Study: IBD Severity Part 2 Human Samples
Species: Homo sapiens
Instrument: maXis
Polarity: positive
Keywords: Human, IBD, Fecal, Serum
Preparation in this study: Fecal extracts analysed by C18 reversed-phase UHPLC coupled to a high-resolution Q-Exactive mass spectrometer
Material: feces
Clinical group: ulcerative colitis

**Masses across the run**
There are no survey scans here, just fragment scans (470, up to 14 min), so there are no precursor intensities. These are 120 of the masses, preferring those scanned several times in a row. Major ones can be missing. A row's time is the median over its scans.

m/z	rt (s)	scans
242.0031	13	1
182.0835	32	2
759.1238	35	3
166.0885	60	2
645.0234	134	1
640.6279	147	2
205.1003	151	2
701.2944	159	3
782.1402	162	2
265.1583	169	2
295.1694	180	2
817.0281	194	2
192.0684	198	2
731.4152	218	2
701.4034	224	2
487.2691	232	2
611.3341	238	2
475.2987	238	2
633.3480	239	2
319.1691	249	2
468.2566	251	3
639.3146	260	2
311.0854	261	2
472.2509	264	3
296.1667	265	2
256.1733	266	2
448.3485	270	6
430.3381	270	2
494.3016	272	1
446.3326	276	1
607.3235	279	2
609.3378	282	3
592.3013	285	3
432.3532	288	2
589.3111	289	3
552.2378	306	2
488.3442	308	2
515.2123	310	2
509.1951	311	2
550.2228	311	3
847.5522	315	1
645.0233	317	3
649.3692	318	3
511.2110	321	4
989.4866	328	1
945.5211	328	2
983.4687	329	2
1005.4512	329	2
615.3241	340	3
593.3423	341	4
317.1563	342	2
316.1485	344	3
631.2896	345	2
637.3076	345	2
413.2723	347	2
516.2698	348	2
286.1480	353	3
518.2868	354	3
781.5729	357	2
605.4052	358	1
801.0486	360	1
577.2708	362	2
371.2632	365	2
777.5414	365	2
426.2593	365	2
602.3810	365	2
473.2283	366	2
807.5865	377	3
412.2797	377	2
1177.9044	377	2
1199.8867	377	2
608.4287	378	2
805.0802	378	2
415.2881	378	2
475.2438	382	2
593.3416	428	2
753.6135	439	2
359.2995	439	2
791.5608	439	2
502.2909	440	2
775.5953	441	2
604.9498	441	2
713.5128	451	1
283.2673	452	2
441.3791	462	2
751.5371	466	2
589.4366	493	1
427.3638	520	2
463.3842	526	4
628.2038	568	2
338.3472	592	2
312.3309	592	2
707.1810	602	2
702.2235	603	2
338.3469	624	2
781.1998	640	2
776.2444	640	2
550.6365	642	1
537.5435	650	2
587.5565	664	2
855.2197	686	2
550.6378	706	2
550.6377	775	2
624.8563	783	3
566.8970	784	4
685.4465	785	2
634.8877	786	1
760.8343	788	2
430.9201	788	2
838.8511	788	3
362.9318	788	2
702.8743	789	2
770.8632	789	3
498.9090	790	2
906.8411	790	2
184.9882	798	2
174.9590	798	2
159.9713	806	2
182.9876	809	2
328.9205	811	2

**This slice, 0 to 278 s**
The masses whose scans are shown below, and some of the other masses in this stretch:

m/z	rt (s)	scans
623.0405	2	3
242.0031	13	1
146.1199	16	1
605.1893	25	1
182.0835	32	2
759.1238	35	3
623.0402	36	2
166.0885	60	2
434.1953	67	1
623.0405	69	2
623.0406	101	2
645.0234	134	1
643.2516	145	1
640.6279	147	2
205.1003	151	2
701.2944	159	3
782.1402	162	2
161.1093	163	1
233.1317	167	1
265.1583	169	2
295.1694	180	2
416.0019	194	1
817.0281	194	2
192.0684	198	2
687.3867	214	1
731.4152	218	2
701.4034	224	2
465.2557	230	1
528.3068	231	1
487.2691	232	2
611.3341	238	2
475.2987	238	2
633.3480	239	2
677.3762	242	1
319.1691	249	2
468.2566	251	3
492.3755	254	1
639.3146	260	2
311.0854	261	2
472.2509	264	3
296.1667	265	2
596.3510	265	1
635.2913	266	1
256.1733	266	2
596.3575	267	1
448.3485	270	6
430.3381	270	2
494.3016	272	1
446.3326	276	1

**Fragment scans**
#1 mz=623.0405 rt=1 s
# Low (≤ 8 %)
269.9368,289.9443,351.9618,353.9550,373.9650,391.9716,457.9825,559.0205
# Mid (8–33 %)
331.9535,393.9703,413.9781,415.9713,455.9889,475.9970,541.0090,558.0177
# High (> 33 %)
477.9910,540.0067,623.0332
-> Likely inorganic or metal-containing ion. This scan alone may not settle the call. (p = 0.74)

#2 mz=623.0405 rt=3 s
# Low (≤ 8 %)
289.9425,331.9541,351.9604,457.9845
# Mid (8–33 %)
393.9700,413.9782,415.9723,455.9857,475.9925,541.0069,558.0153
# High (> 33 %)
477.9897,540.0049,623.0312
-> Likely inorganic or metal-containing ion. This scan alone may not settle the call. (p = 0.73)

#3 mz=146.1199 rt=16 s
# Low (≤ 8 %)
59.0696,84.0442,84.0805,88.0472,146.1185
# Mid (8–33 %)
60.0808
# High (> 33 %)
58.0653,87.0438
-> [M]+ of C7H16NO2; best candidate, uncertain: Deoxycarnitine, C[N+](C)(C)CCCC(=O)O. (p = 0.65).
Candidates for C7H16NO2 [M]+, with the chance of each:
- Deoxycarnitine, C[N+](C)(C)CCCC(=O)O (65%)
- Acetylcholine, CC(=O)OCC[N+](C)(C)C (16%)
- other (19%)
Peak assignments:
- 58.0653 = C3H8N+ (C4H8O2 lost)
- 60.0808 = C3H10N+ (C4H6O2 lost)
- 84.0442 = C4H6NO+
- 84.0805 = C5H10N+ (C2H6O2 lost)
- 87.0438 = C4H7O2+ (C3H9N lost)
- 146.1185 = C7H16NO2+ precursor

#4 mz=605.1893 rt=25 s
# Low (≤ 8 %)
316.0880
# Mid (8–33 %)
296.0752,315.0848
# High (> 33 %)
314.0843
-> Composition C22H34N2NaO16+; not identified further. (p = 0.96).
Candidates for C11H17NO8 [2M+Na]+, with the chance of each:
- 5-N-Acetyl-2-deoxy-2,3-didehydro-neuraminic acid, CC(=O)NC1C(O)C=C(C(=O)O)OC1C(O)C(O)CO (23%)
- O=C(O)C1CCC(=O)N1CC1(O)OCC(O)C(O)C1O (4%)
- other (73%)

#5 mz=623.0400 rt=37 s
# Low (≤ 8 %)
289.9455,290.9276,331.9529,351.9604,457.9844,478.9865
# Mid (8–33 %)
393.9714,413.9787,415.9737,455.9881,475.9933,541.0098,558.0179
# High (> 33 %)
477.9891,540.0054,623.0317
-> Likely inorganic or metal-containing ion. This scan alone may not settle the call. (p = 0.74)

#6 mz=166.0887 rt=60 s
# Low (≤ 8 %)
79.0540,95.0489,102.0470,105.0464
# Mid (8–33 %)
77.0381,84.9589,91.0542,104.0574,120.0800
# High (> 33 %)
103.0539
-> [M+H]+ of C9H11NO2; a weak lead is Phenylalanine, NC(Cc1ccccc1)C(=O)O or something close to it. (p = 0.52).
Candidates for C9H11NO2 [M+H]+, with the chance of each:
- Phenylalanine, NC(Cc1ccccc1)C(=O)O (34%)
- other (66%)
Peak assignments:
- 77.0381 = C6H5+ (C3H7NO2 lost)
- 79.0540 = C6H7+ (C3H5NO2 lost)
- 91.0542 = C7H7+ (C2H5NO2 lost)
- 95.0489 = C6H7O+ (C3H5NO lost)
- 103.0539 = C8H7+ (CH5NO2 lost)
- 120.0800 = C8H10N+ (CH2O2 lost)

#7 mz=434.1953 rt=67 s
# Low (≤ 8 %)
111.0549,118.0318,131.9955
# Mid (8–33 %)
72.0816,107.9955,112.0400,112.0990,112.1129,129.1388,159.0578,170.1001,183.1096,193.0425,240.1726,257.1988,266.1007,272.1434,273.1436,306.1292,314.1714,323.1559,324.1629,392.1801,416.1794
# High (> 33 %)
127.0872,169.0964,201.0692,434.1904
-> Tentative composition C18H32N3O7S+. The call may need more than this one scan. (p = 0.56).
Candidates for C18H31N3O7S [M+H]+, with the chance of each:
- CCCCCC(=O)CCSCC(NC(=O)CCC(N)C(=O)O)C(=O)NCC(=O)O (in silico) (11%)
- other (89%)
Peak assignments:
- 72.0816 = C4H10N+
- 111.0549 = C5H7N2O+
- 112.0400 = C5H6NO2+
- 112.1129 = C7H14N+
- 118.0318 = C4H8NOS+
- 127.0872 = C6H11N2O+
- 129.1388 = C7H17N2+
- 159.0578 = C6H11N2OS+
- 169.0964 = C8H13N2O2+
- 240.1726 = C17H22N+
- 257.1988 = C17H25N2+
- 266.1007 = C13H16NO5+
- 323.1559 = C16H23N2O5+
- 324.1629 = C17H26NO3S+
- 392.1801 = C16H30N3O6S+ (C2H2O lost)
- 416.1794 = C18H30N3O6S+ (H2O lost)
- 434.1904 = C18H32N3O7S+ precursor

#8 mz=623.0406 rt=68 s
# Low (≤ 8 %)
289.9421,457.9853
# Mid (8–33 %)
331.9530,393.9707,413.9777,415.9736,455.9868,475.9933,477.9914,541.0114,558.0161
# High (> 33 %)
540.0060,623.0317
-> Likely inorganic or metal-containing ion. This scan alone may not settle the call. (p = 0.75)

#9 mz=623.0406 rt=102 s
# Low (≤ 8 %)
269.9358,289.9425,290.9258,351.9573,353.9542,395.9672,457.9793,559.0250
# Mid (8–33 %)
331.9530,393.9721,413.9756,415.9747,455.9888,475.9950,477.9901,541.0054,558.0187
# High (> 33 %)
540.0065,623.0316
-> Likely inorganic or metal-containing ion. This scan alone may not settle the call. (p = 0.76)

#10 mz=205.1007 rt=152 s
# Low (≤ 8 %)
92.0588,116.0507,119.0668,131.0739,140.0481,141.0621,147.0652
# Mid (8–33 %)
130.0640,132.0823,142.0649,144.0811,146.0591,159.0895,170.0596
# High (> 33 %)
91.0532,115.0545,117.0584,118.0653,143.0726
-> [M+H]+ of C11H12N2O2; best candidate, uncertain: Tryptophan, NC(Cc1c[nH]c2ccccc12)C(=O)O. (p = 0.51).
Candidates for C11H12N2O2 [M+H]+, with the chance of each:
- Tryptophan, NC(Cc1c[nH]c2ccccc12)C(=O)O (51%)
- other (49%)
Peak assignments:
- 91.0532 = C7H7+
- 115.0545 = C9H7+ (C2H6N2O2 lost)
- 116.0507 = C8H6N+ (C3H7NO2 lost)
- 118.0653 = C8H8N+ (C3H5NO2 lost)
- 130.0640 = C9H8N+ (C2H5NO2 lost)
- 140.0481 = C10H6N+
- 142.0649 = C10H8N+ (CH5NO2 lost)
- 144.0811 = C10H10N+ (CH3NO2 lost)
- 146.0591 = C9H8NO+ (C2H5NO lost)
- 159.0895 = C10H11N2+ (CH2O2 lost)
- 170.0596 = C11H8NO+ (H2O + NH3 lost)

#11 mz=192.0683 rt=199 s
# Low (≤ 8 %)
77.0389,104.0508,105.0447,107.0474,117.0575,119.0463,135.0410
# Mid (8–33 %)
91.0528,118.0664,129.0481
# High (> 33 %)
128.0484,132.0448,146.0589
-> Probably not a sample metabolite as such: calcium adduct ion, CaC7H12N4+. (p = 0.59)

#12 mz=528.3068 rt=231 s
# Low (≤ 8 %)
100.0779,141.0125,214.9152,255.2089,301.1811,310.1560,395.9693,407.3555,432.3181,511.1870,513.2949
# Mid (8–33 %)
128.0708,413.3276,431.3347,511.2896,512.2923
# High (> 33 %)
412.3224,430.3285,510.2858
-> C27H46NO7S+; most likely C27H45NO7S as [M+H]+. No structure assigned. (p = 0.95). Likely class: Steroids and steroid derivatives.
Peak assignments:
- 128.0708 = C6H10NO2+
- 255.2089 = C19H27+
- 412.3224 = C24H46NO2S+
- 430.3285 = C27H44NO3+ (H2O4S lost)
- 510.2858 = C27H44NO6S+ (H2O lost)

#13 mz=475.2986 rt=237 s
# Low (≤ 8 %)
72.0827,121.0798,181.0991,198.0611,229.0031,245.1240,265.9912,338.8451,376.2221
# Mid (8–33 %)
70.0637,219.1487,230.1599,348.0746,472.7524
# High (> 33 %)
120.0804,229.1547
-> Tentative composition C25H39N4O5+. This scan alone may not settle the call. (p = 0.69).
Candidates for C25H38N4O5 [M+H]+, with the chance of each:
- CCC(C)C(NC(=O)C1CCCN1C(=O)C(Cc1ccccc1)NC(=O)C(N)C(C)C)C(=O)O (in silico) (8%)
- CC(C)CC(NC(=O)C1CCCN1C(=O)C(Cc1ccccc1)NC(=O)C(N)C(C)C)C(=O)O (in silico) (3%)
- other (89%)
Peak assignments:
- 70.0637 = C4H8N+
- 120.0804 = C8H10N+
- 181.0991 = C14H13+
- 219.1487 = C13H19N2O+
- 229.1547 = C11H21N2O3+
- 245.1240 = C9H17N4O4+
- 376.2221 = C20H30N3O4+ (C5H9NO lost)

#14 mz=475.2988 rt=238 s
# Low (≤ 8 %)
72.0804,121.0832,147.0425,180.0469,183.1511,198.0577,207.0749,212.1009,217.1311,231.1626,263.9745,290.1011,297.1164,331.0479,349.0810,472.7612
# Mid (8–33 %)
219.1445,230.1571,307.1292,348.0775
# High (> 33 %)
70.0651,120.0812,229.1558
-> C25H39N4O5+; most likely C25H38N4O5 as [M+H]+. No structure assigned. This scan alone may not settle the call. (p = 0.75).
Candidates for C25H38N4O5 [M+H]+, with the chance of each:
- CCC(C)C(NC(=O)C1CCCN1C(=O)C(Cc1ccccc1)NC(=O)C(N)C(C)C)C(=O)O (in silico) (9%)
- CC(C)CC(NC(=O)C1CCCN1C(=O)C(Cc1ccccc1)NC(=O)C(N)C(C)C)C(=O)O (in silico) (4%)
- other (87%)
Peak assignments:
- 70.0651 = C4H8N+
- 72.0804 = C4H10N+
- 120.0812 = C8H10N+
- 207.0749 = C10H11N2O3+
- 219.1445 = C8H19N4O3+
- 290.1011 = C15H16NO5+
- 307.1292 = C15H19N2O5+

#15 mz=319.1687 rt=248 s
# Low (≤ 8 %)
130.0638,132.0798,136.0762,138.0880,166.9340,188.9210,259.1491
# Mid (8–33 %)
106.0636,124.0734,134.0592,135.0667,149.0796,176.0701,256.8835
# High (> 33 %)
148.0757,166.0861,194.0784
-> C17H23N2O4+; most likely C17H22N2O4 as [M+H]+. No structure assigned. (p = 0.86).
Peak assignments:
- 106.0636 = C7H8N+
- 124.0734 = C7H10NO+
- 130.0638 = C9H8N+
- 132.0798 = C9H10N+
- 134.0592 = C8H8NO+
- 136.0762 = C8H10NO+
- 148.0757 = C9H10NO+
- 166.0861 = C9H12NO2+
- 176.0701 = C10H10NO2+
- 194.0784 = C10H12NO3+

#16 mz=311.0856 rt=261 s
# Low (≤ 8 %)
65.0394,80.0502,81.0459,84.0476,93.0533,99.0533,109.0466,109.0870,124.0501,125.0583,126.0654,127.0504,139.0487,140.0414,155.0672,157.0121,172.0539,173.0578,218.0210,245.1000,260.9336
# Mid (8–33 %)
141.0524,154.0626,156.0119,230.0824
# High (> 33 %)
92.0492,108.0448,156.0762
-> [M+H]+ of C12H14N4O4S; best candidate, uncertain: Sulfadimethoxine, COc1cc(NS(=O)(=O)c2ccc(N)cc2)nc(OC)n1. This scan alone may not settle the call. (p = 0.57).
Candidates for C12H14N4O4S [M+H]+, with the chance of each:
- Sulfadimethoxine, COc1cc(NS(=O)(=O)c2ccc(N)cc2)nc(OC)n1 (57%)
- sulphamoprine, COc1cc(OC)nc(NS(=O)(=O)c2ccc(N)cc2)n1 (7%)
- Sulfadoxine, COc1ncnc(NS(=O)(=O)c2ccc(N)cc2)c1OC (4%)
- other (32%)
Peak assignments:
- 92.0492 = C6H6N+
- 108.0448 = C6H6NO+
- 156.0119 = C6H6NO2S+
- 156.0762 = C6H10N3O2+
- 245.1000 = C12H13N4O2+ (H2O2S lost)

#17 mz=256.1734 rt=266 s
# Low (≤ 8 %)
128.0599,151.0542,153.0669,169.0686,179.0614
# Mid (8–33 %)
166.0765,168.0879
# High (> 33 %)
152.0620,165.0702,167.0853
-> Composition C17H22NO+; not identified further. (p = 1.00).
Peak assignments:
- 167.0853 = C13H11+ (C4H11NO lost)

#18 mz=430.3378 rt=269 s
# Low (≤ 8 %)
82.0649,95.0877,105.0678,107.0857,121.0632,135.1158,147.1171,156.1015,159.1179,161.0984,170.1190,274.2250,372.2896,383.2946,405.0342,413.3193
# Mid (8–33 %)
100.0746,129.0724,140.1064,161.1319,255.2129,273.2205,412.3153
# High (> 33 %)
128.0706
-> C27H44NO3+; most likely C27H43NO3 as [M+H]+. No structure assigned. (p = 0.90).
Peak assignments:
- 100.0746 = C5H10NO+
- 105.0678 = C8H9+
- 107.0857 = C8H11+
- 128.0706 = C6H10NO2+
- 140.1064 = C8H14NO+
- 147.1171 = C11H15+
- 156.1015 = C8H14NO2+
- 161.1319 = C12H17+
- 273.2205 = C19H29O+
- 412.3153 = C27H42NO2+ (H2O lost)

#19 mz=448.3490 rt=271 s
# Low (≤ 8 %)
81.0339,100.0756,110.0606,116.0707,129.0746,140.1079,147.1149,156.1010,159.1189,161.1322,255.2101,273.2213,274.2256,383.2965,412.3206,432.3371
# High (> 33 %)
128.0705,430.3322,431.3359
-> Composition C27H46NO4+; not identified further. This scan alone may not settle the call. (p = 0.93).
Peak assignments:
- 100.0756 = C5H10NO+
- 128.0705 = C6H10NO2+
- 161.1322 = C12H17+
- 255.2101 = C19H27+
- 273.2213 = C19H29O+
- 430.3322 = C27H44NO3+ (H2O lost)

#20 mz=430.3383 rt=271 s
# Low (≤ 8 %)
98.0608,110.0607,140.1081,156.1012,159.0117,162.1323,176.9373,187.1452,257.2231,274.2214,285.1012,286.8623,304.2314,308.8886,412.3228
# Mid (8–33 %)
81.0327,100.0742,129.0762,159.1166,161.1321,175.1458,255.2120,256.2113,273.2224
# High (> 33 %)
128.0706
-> Tentative composition C27H44NO3+. This scan alone may not settle the call. (p = 0.83).
Peak assignments:
- 81.0327 = C5H5O+
- 98.0608 = C5H8NO+
- 100.0742 = C5H10NO+
- 110.0607 = C6H8NO+
- 128.0706 = C6H10NO2+
- 140.1081 = C8H14NO+
- 156.1012 = C8H14NO2+
- 159.1166 = C12H15+
- 161.1321 = C12H17+
- 175.1458 = C13H19+
- 187.1452 = C14H19+
- 255.2120 = C19H27+
- 257.2231 = C19H29+
- 273.2224 = C19H29O+
- 412.3228 = C27H42NO2+ (H2O lost)

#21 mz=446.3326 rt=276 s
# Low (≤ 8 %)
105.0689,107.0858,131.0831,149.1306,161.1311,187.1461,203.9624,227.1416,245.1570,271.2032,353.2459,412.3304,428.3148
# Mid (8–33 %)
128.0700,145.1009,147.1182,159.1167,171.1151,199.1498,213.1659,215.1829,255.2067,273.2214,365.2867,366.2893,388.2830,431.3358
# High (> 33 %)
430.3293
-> Tentative composition C27H44NO4+. This scan alone may not settle the call.

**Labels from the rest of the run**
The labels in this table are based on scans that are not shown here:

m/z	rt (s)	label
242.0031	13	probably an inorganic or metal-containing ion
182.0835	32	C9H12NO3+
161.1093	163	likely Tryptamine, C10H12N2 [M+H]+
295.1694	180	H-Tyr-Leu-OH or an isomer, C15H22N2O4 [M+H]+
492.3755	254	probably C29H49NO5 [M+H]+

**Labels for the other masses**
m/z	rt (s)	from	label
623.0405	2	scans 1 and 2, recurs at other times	probably an inorganic or metal-containing ion (perhaps background, or a peak's tail)
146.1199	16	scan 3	tentatively Deoxycarnitine, C7H16NO2 [M]+
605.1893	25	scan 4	C22H34N2NaO16+
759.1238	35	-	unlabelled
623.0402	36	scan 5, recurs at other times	probably an inorganic or metal-containing ion (perhaps background, or a peak's tail)
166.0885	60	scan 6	tentatively Phenylalanine or an isomer, C9H11NO2 [M+H]+
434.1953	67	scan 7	tentatively C18H32N3O7S+
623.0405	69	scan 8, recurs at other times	probably an inorganic or metal-containing ion (perhaps background, or a peak's tail)
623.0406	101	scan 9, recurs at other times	probably an inorganic or metal-containing ion (perhaps background, or a peak's tail)
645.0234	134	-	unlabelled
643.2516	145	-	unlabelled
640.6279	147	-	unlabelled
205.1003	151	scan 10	tentatively Tryptophan, C11H12N2O2 [M+H]+
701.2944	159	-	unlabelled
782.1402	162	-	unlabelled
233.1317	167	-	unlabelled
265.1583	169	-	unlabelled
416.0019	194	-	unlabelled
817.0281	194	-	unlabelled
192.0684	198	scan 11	probably a calcium adduct ion
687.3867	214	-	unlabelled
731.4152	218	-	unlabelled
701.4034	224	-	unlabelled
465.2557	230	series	likely an ethoxylated polymer, one of a series 44.026 Da apart in neutral mass
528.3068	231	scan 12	probably C27H45NO7S [M+H]+
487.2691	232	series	likely an ethoxylated polymer, one of a series 44.026 Da apart in neutral mass
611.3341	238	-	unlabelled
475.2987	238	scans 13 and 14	probably C25H38N4O5 [M+H]+
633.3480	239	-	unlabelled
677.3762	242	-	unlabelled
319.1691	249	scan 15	probably C17H22N2O4 [M+H]+
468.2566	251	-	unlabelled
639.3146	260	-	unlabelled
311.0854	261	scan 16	tentatively Sulfadimethoxine, C12H14N4O4S [M+H]+, often an added standard
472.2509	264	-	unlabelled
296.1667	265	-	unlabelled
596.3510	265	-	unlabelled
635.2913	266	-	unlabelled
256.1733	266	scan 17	C17H22NO+
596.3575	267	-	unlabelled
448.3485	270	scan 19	probably C27H46NO4+
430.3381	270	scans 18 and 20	probably C27H43NO3 [M+H]+
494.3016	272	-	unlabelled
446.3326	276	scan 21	tentatively C27H44NO4+